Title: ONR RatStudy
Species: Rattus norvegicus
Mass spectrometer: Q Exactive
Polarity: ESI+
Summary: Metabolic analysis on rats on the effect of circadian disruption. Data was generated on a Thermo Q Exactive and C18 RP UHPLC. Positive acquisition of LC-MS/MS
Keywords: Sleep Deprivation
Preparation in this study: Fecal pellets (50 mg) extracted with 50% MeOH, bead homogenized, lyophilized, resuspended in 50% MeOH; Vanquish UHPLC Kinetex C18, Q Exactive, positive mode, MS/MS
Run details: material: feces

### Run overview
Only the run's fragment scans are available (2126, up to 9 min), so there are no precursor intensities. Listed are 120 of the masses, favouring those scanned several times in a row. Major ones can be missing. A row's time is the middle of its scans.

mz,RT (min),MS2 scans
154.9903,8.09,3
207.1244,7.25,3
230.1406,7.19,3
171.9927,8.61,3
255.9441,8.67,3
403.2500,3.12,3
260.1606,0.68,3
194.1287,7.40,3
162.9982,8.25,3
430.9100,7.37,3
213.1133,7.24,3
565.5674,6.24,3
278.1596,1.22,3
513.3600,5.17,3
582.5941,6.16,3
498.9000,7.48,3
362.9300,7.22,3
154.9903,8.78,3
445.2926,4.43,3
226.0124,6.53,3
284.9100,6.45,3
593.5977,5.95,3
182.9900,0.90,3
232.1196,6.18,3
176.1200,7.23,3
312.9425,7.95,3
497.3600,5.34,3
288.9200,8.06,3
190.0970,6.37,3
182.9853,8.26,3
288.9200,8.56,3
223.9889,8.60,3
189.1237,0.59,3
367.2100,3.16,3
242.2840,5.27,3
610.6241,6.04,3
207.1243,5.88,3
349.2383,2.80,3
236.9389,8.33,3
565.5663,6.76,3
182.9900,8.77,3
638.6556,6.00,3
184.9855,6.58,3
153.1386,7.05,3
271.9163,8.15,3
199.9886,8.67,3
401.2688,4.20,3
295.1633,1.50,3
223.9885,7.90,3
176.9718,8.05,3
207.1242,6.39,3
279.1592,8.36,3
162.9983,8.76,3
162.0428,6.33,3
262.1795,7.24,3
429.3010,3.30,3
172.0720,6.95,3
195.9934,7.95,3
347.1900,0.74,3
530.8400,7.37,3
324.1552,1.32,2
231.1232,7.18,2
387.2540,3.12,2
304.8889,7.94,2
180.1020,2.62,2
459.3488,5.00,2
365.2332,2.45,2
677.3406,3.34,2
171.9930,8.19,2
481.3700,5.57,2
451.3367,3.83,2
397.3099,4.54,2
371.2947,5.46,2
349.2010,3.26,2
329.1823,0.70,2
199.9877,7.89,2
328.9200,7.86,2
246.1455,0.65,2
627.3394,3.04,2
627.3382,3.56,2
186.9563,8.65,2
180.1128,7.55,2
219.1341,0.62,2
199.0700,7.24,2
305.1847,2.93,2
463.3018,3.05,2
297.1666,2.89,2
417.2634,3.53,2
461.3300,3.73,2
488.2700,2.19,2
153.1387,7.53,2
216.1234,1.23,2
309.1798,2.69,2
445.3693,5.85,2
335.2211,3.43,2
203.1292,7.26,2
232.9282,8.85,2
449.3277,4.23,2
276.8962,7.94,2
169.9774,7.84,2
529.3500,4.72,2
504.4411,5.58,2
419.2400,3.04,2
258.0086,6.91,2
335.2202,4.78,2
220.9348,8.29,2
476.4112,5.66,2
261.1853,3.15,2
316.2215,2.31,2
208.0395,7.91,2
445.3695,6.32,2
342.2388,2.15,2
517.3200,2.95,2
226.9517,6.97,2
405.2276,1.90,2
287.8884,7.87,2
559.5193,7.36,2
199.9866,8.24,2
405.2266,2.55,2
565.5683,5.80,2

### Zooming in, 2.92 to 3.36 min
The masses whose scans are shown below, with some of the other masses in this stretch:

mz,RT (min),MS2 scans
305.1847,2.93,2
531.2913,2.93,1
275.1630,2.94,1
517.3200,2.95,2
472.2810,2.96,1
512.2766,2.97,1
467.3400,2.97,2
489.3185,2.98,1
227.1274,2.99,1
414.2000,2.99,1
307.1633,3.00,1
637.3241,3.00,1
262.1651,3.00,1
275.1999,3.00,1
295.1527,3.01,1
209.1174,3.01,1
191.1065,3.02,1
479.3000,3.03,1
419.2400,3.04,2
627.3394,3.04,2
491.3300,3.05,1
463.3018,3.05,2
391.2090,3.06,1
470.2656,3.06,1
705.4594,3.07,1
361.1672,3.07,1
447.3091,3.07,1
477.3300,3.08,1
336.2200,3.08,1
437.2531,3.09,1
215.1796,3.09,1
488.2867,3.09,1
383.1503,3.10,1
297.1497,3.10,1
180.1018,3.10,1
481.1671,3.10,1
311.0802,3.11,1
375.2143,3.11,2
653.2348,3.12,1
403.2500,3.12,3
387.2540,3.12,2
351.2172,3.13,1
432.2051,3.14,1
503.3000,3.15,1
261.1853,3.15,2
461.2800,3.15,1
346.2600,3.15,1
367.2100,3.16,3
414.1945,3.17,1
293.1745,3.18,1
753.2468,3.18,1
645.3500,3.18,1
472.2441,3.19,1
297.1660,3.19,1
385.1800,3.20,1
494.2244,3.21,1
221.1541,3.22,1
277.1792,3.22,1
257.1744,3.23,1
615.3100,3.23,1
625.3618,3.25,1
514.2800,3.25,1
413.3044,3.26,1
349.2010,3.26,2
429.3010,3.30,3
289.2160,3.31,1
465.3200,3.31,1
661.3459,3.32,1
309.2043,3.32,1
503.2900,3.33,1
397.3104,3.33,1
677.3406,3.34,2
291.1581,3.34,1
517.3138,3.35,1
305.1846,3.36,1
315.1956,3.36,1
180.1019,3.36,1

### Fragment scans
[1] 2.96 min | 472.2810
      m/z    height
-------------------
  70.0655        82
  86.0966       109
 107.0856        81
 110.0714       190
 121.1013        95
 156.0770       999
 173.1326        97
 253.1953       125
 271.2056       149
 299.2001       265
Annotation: Ion formula probably C26H38N3O5+.
Assigned peaks: 70.0655 C4H8N+; 86.0966 C5H12N+; 107.0856 C8H11+; 110.0714 C5H8N3+; 121.1013 C9H13+; 156.0770 C6H10N3O2+; 173.1326 C13H17+; 253.1953 C19H25+; 271.2056 C19H27O+; 299.2001 C20H27O2+

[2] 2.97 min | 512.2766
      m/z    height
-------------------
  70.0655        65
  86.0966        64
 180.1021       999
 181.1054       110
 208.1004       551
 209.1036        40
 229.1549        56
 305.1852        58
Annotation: Ion formula probably C25H42N3O6S+.
Assigned peaks: 70.0655 C4H8N+; 86.0966 C5H12N+; 180.1021 C10H14NO2+; 208.1004 C8H18NO3S+; 229.1549 C11H21N2O3+; 305.1852 C17H25N2O3+

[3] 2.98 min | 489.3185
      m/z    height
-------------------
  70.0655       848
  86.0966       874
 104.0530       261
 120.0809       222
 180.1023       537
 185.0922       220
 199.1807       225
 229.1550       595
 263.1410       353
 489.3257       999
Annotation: By mass alone: 120.0809 C8H10N+, 86.0966 C5H12N+, 70.0655 C4H8N+. Commonly read as 120.0809 (phenylalanine immonium), 86.0966 (leucine or isoleucine immonium), 70.0655 (proline immonium), though other structures fit.

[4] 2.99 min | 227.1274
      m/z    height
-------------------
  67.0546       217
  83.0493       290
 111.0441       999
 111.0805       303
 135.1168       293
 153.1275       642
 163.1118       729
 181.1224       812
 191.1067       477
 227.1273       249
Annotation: Ion formula C12H19O4+; adduct and structure open. May be an in-source fragment.
Assigned peaks: 67.0546 C5H7+; 83.0493 C5H7O+; 111.0441 C6H7O2+; 111.0805 C7H11O+; 135.1168 C10H15+ (C2H4O4 lost); 153.1275 C10H17O+ (C2H2O3 lost); 163.1118 C11H15O+ (CH2O2 + H2O lost); 181.1224 C11H17O2+ (CH2O2 lost); 191.1067 C12H15O2+ (2 H2O lost); 227.1273 C12H19O4+ precursor

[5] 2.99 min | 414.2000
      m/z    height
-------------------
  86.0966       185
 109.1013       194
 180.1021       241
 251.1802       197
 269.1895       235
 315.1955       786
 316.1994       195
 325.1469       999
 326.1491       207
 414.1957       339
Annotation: By mass alone: 109.1013 C8H13+, 86.0966 C5H12N+. Commonly read as 86.0966 (leucine or isoleucine immonium), though other structures fit.

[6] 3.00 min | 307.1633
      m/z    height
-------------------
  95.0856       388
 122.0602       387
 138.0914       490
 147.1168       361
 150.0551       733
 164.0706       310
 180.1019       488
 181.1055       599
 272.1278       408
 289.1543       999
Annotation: Ion formula C16H23N2O4+; adduct and structure open.
Assigned peaks: 95.0856 C7H11+; 122.0602 C7H8NO+; 138.0914 C8H12NO+; 147.1168 C11H15+; 150.0551 C8H8NO2+; 164.0706 C9H10NO2+; 180.1019 C10H14NO2+; 272.1278 C16H18NO3+ (H2O + NH3 lost); 289.1543 C16H21N2O3+ (H2O lost)

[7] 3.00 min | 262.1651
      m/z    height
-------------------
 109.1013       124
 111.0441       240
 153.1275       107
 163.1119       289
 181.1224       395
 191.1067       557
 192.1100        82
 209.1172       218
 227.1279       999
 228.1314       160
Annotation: Likely formula C12H20O5 ([M+NH4]+, ion C12H24NO5+).
Assigned peaks: 109.1013 C8H13+; 111.0441 C6H7O2+; 153.1275 C10H17O+; 163.1119 C11H15O+; 181.1224 C11H17O2+; 191.1067 C12H15O2+; 209.1172 C12H17O3+ (2 H2O + NH3 lost); 227.1279 C12H19O4+ (H2O + NH3 lost)

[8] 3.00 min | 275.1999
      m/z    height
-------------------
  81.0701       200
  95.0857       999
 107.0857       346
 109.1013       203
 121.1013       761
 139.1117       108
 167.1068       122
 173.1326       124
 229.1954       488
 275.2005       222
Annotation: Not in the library, but it fragments like 7-ethenyl-1,4a,7-trimethyl-3,4,4b,5,6,9,10,10a-octahydro-2H-phenanthrene-1-carboxylic acid (C=CC1(C)C=C2CCC3C(C)(C(=O)O)CCCC3(C)C2CC1) offset by -28.0313 = -C2H4. So [M+H]+ of C18H26O2. The link is tentative.
Assigned peaks: 81.0701 C6H9+; 95.0857 C7H11+; 107.0857 C8H11+; 109.1013 C8H13+; 121.1013 C9H13+; 139.1117 C9H15O+; 167.1068 C10H15O2+; 173.1326 C13H17+; 229.1954 C17H25+ (CH2O2 lost); 275.2005 C18H27O2+ precursor

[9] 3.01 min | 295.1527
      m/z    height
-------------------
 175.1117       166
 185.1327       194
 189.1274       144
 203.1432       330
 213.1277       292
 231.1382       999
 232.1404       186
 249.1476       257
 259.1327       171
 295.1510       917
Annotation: Neutral losses: 2 H2O to 259.1327, CH2O2 to 249.1476, CH2O2 + H2O to 231.1382. Tentative formulas, best first: C16H23O5+, score 0.81. If right, neutral C16H22O5, [M+H]+. Assuming C16H23O5+: peaks explained: 259.1327 C16H19O3+, 249.1476 C15H21O3+, 231.1382 C15H19O2+, 213.1277 C15H17O+, 203.1432 C14H19O+, 189.1274 C13H17O+, 185.1327 C14H17+, 175.1117 C12H15O+.

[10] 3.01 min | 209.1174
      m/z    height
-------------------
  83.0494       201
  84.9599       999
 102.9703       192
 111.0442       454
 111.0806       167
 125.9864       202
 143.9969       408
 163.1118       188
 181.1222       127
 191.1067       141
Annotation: Elutes with scan 7, and together they fit one molecule, C12H20O5, as [M+NH4]+ there and [M+H-2H2O]+ here. That would make the ion C12H17O3+.

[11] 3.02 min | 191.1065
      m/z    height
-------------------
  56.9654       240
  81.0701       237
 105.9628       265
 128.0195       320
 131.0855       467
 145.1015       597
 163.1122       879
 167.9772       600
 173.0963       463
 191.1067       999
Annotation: Ion formula C12H15O2+; adduct and structure open.
Chance of each structure: 0.22 Ligustilide, CCCC=C1OC(=O)C2=C1CCC=C2 as [M+H]+; 0.05 O=C1CC2CCC(=O)C2CC=CCCO1 as [M+H-H2O]+; 0.73 other
Assigned peaks: 81.0701 C6H9+; 131.0855 C10H11+ (C2H4O2 lost); 145.1015 C11H13+ (CH2O2 lost); 163.1122 C11H15O+ (CO lost); 173.0963 C12H13O+ (H2O lost); 191.1067 C12H15O2+ precursor

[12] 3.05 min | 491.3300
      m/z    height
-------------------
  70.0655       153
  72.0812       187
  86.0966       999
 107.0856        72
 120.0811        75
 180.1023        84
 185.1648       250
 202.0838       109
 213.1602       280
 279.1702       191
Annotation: By mass alone: 120.0811 C8H10N+, 107.0856 C8H11+, 86.0966 C5H12N+, 72.0812 C4H10N+, 70.0655 C4H8N+. Commonly read as 86.0966 (leucine or isoleucine immonium), 70.0655 (proline immonium), though other structures fit.

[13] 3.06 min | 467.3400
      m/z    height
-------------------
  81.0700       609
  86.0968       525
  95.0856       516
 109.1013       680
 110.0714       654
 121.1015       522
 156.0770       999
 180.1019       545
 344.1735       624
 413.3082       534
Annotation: Neutral losses: 3 H2O to 413.3082. By mass alone: 121.1015 C9H13+, 109.1013 C8H13+, 95.0856 C7H11+, 86.0968 C5H12N+, 81.0700 C6H9+. Commonly read as 86.0968 (leucine or isoleucine immonium), though other structures fit.

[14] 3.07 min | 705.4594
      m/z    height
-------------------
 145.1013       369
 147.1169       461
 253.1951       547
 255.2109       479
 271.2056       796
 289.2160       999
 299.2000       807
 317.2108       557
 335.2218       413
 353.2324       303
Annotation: By mass alone: 147.1169 C11H15+, 145.1013 C11H13+. Tentative formulas, best first: C39H66N2O7P+, score 0.08.

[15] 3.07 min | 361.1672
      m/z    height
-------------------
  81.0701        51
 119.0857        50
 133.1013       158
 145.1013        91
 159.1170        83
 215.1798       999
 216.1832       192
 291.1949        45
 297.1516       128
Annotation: Ion formula probably C20H25O6+.
Assigned peaks: 81.0701 C6H9+; 119.0857 C9H11+; 133.1013 C10H13+; 145.1013 C11H13+; 159.1170 C12H15+; 215.1798 C16H23+

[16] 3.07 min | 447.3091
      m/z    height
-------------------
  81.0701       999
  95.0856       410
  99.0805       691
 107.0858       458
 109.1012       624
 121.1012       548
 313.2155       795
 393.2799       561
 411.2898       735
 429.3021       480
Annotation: Neutral losses: 2 H2O to 411.2898. By mass alone: 121.1012 C9H13+, 109.1012 C8H13+, 107.0858 C8H11+, 95.0856 C7H11+, 81.0701 C6H9+.

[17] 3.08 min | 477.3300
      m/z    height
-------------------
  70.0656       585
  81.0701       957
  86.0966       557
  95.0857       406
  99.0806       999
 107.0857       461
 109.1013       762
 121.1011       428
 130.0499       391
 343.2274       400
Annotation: By mass alone: 130.0499 C5H8NO3+, 121.1011 C9H13+, 109.1013 C8H13+, 107.0857 C8H11+, 95.0857 C7H11+, 86.0966 C5H12N+, 81.0701 C6H9+, 70.0656 C4H8N+. Commonly read as 86.0966 (leucine or isoleucine immonium), 70.0656 (proline immonium), though other structures fit. Tentative formulas, best first: C27H45N2O5+, score 0.08.

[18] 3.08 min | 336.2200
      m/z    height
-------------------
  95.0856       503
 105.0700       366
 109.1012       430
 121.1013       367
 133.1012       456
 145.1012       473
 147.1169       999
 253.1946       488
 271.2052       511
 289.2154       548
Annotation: By mass alone: 147.1169 C11H15+, 145.1012 C11H13+, 133.1012 C10H13+, 121.1013 C9H13+, 109.1012 C8H13+, 105.0700 C8H9+, 95.0856 C7H11+.

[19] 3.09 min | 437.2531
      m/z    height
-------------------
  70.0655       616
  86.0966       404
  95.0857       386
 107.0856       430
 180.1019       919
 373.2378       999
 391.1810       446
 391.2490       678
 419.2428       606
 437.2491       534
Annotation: Neutral losses: H2O to 419.2428, CH2O2 to 391.2490, CH2O2 + H2O to 373.2378. By mass alone: 107.0856 C8H11+, 95.0857 C7H11+, 86.0966 C5H12N+, 70.0655 C4H8N+. Commonly read as 86.0966 (leucine or isoleucine immonium), 70.0655 (proline immonium), though other structures fit. Tentative formulas, best first: C25H33N4O3+, score 0.18.

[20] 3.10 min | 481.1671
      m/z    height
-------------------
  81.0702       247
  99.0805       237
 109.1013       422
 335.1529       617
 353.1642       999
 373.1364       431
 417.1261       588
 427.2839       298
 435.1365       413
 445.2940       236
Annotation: By mass alone: 109.1013 C8H13+, 81.0702 C6H9+.

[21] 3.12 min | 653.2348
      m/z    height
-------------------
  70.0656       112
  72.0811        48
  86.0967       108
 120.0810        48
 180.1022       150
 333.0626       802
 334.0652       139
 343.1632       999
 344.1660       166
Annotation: By mass alone: 86.0967 C5H12N+, 70.0656 C4H8N+.

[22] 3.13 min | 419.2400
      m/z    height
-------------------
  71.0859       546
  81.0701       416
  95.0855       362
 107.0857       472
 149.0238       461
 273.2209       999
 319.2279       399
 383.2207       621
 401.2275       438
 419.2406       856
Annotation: Neutral losses: 2 H2O to 383.2207. By mass alone: 107.0857 C8H11+, 95.0855 C7H11+, 81.0701 C6H9+, 71.0859 C5H11+.

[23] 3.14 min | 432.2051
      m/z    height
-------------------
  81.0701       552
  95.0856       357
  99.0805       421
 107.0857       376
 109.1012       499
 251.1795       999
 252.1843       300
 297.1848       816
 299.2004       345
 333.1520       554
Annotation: By mass alone: 109.1012 C8H13+, 107.0857 C8H11+, 95.0856 C7H11+, 81.0701 C6H9+.

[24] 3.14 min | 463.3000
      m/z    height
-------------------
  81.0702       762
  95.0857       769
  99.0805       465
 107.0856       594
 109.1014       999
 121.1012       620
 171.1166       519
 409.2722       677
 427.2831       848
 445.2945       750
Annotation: By mass alone: 171.1166 C13H15+, 121.1012 C9H13+, 109.1014 C8H13+, 107.0856 C8H11+, 95.0857 C7H11+, 81.0702 C6H9+. Tentative formulas, best first: C22H43N2O8+, score 0.09.

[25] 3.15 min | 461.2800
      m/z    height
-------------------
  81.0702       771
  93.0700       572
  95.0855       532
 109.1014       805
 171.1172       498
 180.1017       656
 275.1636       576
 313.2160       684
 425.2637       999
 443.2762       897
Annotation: By mass alone: 171.1172 C13H15+, 109.1014 C8H13+, 95.0855 C7H11+, 93.0700 C7H9+, 81.0702 C6H9+.

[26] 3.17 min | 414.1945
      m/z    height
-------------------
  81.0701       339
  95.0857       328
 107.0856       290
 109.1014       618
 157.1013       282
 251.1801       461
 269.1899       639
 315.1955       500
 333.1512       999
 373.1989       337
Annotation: By mass alone: 157.1013 C12H13+, 109.1014 C8H13+, 107.0856 C8H11+, 95.0857 C7H11+, 81.0701 C6H9+. Tentative formulas, best first: C23H29ClN3O2+, score 0.13.

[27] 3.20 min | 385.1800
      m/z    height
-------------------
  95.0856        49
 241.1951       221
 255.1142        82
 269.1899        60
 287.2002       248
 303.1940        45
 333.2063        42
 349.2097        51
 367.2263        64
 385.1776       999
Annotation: By mass alone: 95.0856 C7H11+.

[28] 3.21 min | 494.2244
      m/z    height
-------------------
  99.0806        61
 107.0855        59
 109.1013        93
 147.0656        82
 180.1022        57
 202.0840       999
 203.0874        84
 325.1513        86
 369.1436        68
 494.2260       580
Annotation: By mass alone: 109.1013 C8H13+, 107.0855 C8H11+.

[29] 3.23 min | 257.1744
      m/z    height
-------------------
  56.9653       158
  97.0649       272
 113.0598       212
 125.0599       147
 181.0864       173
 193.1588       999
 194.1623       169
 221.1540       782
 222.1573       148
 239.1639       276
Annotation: Likely formula C14H24O4 ([M+H]+, ion C14H25O4+).
Assigned peaks: 97.0649 C6H9O+; 113.0598 C6H9O2+; 125.0599 C7H9O2+; 193.1588 C13H21O+ (CH2O2 + H2O lost); 221.1540 C14H21O2+ (2 H2O lost); 239.1639 C14H23O3+ (H2O lost)

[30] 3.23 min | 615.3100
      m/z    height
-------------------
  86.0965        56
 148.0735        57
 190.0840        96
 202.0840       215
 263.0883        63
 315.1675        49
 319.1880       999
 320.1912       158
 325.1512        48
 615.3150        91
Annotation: Likely formula C33H44N4O6 ([M+Na]+, ion C33H44N4NaO6+).
Chance of each structure for C33H44N4O6 [M+Na]+: 0.50 Urobilinogen, CCC1=C(C)C(Cc2[nH]c(Cc3[nH]c(CC4NC(=O)C(C)=C4CC)c(C)c3CCC(=O)O)c(CCC(=O)O)c2C)NC1=O; 0.06 CCC1=C(C)C(Cc2[nH]c(Cc3[nH]c(CC4NC(=O)C(CC)=C4C)c(C)c3CCC(=O)O)c(CCC(=O)O)c2C)NC1=O; 0.44 other
Assigned peaks: 86.0965 C5H12N+; 148.0735 C7H11NNaO+; 190.0840 C9H13NNaO2+; 202.0840 C10H13NNaO2+; 263.0883 C12H16NaO5+; 615.3150 C33H44N4NaO6+ precursor

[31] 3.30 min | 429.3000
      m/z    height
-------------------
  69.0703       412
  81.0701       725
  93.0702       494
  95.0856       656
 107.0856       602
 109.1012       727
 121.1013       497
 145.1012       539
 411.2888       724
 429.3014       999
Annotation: Neutral losses: H2O to 411.2888. By mass alone: 145.1012 C11H13+, 121.1013 C9H13+, 109.1012 C8H13+, 107.0856 C8H11+, 95.0856 C7H11+, 93.0702 C7H9+, 81.0701 C6H9+, 69.0703 C5H9+.

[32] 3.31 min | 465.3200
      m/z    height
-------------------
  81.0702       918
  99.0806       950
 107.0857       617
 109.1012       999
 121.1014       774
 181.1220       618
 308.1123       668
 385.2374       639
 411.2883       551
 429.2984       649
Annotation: Tentatively Ecdysone, CC(C(O)CCC(C)(C)O)C1CCC2(O)C3=CC(=O)C4CC(O)C(O)CC4(C)C3CCC12C or a related isomer (C27H44O6, [M+H]+).
Chance of each structure for C27H44O6 [M+H]+: 0.22 Ecdysone, CC(C(O)CCC(C)(C)O)C1CCC2(O)C3=CC(=O)C4CC(O)C(O)CC4(C)C3CCC12C; 0.10 CC(C)(O)CCC(O)C(C)(O)C1CCC2C3=CC(=O)C4CC(O)C(O)CC4(C)C3CCC21C; 0.04 2-Deoxy-20-hydroxyecdysone, CC(C)(O)CCC(O)C(C)(O)C1CCC2(O)C3=CC(=O)C4CC(O)CCC4(C)C3CCC12C; 0.64 other
Assigned peaks: 81.0702 C6H9+; 99.0806 C6H11O+; 107.0857 C8H11+; 109.1012 C8H13+; 121.1014 C9H13+; 181.1220 C11H17O2+; 385.2374 C24H33O4+; 411.2883 C27H39O3+ (3 H2O lost); 429.2984 C27H41O4+ (2 H2O lost)

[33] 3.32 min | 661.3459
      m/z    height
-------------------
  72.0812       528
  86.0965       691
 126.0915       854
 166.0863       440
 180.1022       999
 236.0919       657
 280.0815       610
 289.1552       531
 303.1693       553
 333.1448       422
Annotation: Ion formula probably C33H49N4O10+. A better scan would help confirm this.
Assigned peaks: 72.0812 C4H10N+; 86.0965 C5H12N+; 126.0915 C7H12NO+; 166.0863 C9H12NO2+; 180.1022 C10H14NO2+; 236.0919 C12H14NO4+; 280.0815 C13H14NO6+; 289.1552 C16H21N2O3+; 303.1693 C17H23N2O3+; 333.1448 C17H21N2O5+

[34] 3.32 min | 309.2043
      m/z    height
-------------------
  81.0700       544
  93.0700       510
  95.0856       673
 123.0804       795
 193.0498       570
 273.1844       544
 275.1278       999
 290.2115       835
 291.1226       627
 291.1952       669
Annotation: Ion formula probably C18H29O4+.
Assigned peaks: 81.0700 C6H9+; 93.0700 C7H9+; 95.0856 C7H11+; 123.0804 C8H11O+; 273.1844 C18H25O2+ (2 H2O lost); 291.1952 C18H27O3+ (H2O lost)

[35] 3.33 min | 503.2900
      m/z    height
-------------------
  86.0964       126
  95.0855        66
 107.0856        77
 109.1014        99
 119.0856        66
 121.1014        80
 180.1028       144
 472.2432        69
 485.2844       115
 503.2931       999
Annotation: By mass alone: 121.1014 C9H13+, 119.0856 C9H11+, 109.1014 C8H13+, 107.0856 C8H11+, 95.0855 C7H11+, 86.0964 C5H12N+. Commonly read as 86.0964 (leucine or isoleucine immonium), though other structures fit.

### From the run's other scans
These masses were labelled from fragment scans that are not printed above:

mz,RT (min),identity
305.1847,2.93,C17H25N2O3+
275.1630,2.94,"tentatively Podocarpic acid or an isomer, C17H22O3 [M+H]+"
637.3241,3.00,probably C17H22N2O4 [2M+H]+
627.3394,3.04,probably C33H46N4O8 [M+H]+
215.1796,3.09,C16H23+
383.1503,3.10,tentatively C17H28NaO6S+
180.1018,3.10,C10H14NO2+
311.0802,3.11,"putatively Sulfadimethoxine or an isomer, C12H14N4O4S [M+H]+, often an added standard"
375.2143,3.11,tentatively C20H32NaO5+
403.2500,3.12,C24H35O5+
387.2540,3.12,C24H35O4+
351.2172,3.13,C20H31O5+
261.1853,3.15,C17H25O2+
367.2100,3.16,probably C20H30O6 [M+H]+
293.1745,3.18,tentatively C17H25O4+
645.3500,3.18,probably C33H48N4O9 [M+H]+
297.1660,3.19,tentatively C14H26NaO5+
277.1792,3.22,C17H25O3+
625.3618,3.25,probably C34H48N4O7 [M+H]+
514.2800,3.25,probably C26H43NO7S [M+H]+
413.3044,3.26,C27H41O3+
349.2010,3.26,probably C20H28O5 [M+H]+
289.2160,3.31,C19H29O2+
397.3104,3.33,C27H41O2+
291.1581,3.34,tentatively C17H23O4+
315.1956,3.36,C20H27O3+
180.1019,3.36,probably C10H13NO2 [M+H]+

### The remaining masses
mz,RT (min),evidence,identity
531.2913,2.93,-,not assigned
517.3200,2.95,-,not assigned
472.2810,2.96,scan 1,tentatively C26H38N3O5+
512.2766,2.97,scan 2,tentatively C25H42N3O6S+
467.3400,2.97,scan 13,not assigned
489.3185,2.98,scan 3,not assigned
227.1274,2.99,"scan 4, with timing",probably [M+H-H2O]+ of the molecule that gives 262.1651 (C12H20O5)
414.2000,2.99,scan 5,not assigned
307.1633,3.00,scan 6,C16H23N2O4+
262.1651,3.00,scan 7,probably C12H20O5 [M+NH4]+
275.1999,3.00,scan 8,probably C18H26O2 [M+H]+
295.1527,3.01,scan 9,not assigned
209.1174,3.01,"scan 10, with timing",probably [M+H-2H2O]+ of the molecule that gives 262.1651 (C12H20O5)
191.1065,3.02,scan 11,C12H15O2+
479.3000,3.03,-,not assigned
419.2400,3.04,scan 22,not assigned
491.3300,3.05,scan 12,not assigned
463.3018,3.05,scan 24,not assigned
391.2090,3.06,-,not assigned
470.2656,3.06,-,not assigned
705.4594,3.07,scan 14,not assigned
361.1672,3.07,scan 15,tentatively C20H25O6+
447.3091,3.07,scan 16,not assigned
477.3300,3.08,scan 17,not assigned
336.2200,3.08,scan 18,not assigned
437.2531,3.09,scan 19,not assigned
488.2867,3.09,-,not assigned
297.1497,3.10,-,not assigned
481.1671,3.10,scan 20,not assigned
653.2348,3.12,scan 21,not assigned
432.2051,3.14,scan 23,not assigned
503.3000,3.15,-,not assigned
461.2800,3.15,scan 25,not assigned
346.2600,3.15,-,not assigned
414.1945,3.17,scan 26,not assigned
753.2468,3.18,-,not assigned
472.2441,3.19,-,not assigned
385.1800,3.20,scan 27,not assigned
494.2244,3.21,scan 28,not assigned
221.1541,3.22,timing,probably [M+H-2H2O]+ of the molecule that gives 257.1744 (C14H24O4)
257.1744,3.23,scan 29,probably C14H24O4 [M+H]+
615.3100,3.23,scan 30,probably C33H44N4O6 [M+Na]+
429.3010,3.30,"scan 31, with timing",probably [M+H-2H2O]+ of the molecule that gives 465.3200 (tentatively Ecdysone or an isomer)
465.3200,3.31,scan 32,"tentatively Ecdysone or an isomer, C27H44O6 [M+H]+"
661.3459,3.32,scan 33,tentatively C33H49N4O10+
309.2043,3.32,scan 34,tentatively C18H29O4+
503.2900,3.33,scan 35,not assigned
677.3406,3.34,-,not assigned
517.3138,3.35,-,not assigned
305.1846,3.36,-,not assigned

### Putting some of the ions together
- At 3.00 min, 3 masses probably come from one molecule, C12H20O5: 262.1651 [M+NH4]+, 227.1274 [M+H-H2O]+ and 209.1174 [M+H-2H2O]+.
- At 3.23 min, 2 masses probably come from one molecule, C14H24O4: 257.1744 [M+H]+ and 221.1541 [M+H-2H2O]+.
- At 3.31 min, 2 masses probably come from one molecule, tentatively Ecdysone or an isomer (C27H44O6): 465.3200 [M+H]+ and 429.3010 [M+H-2H2O]+.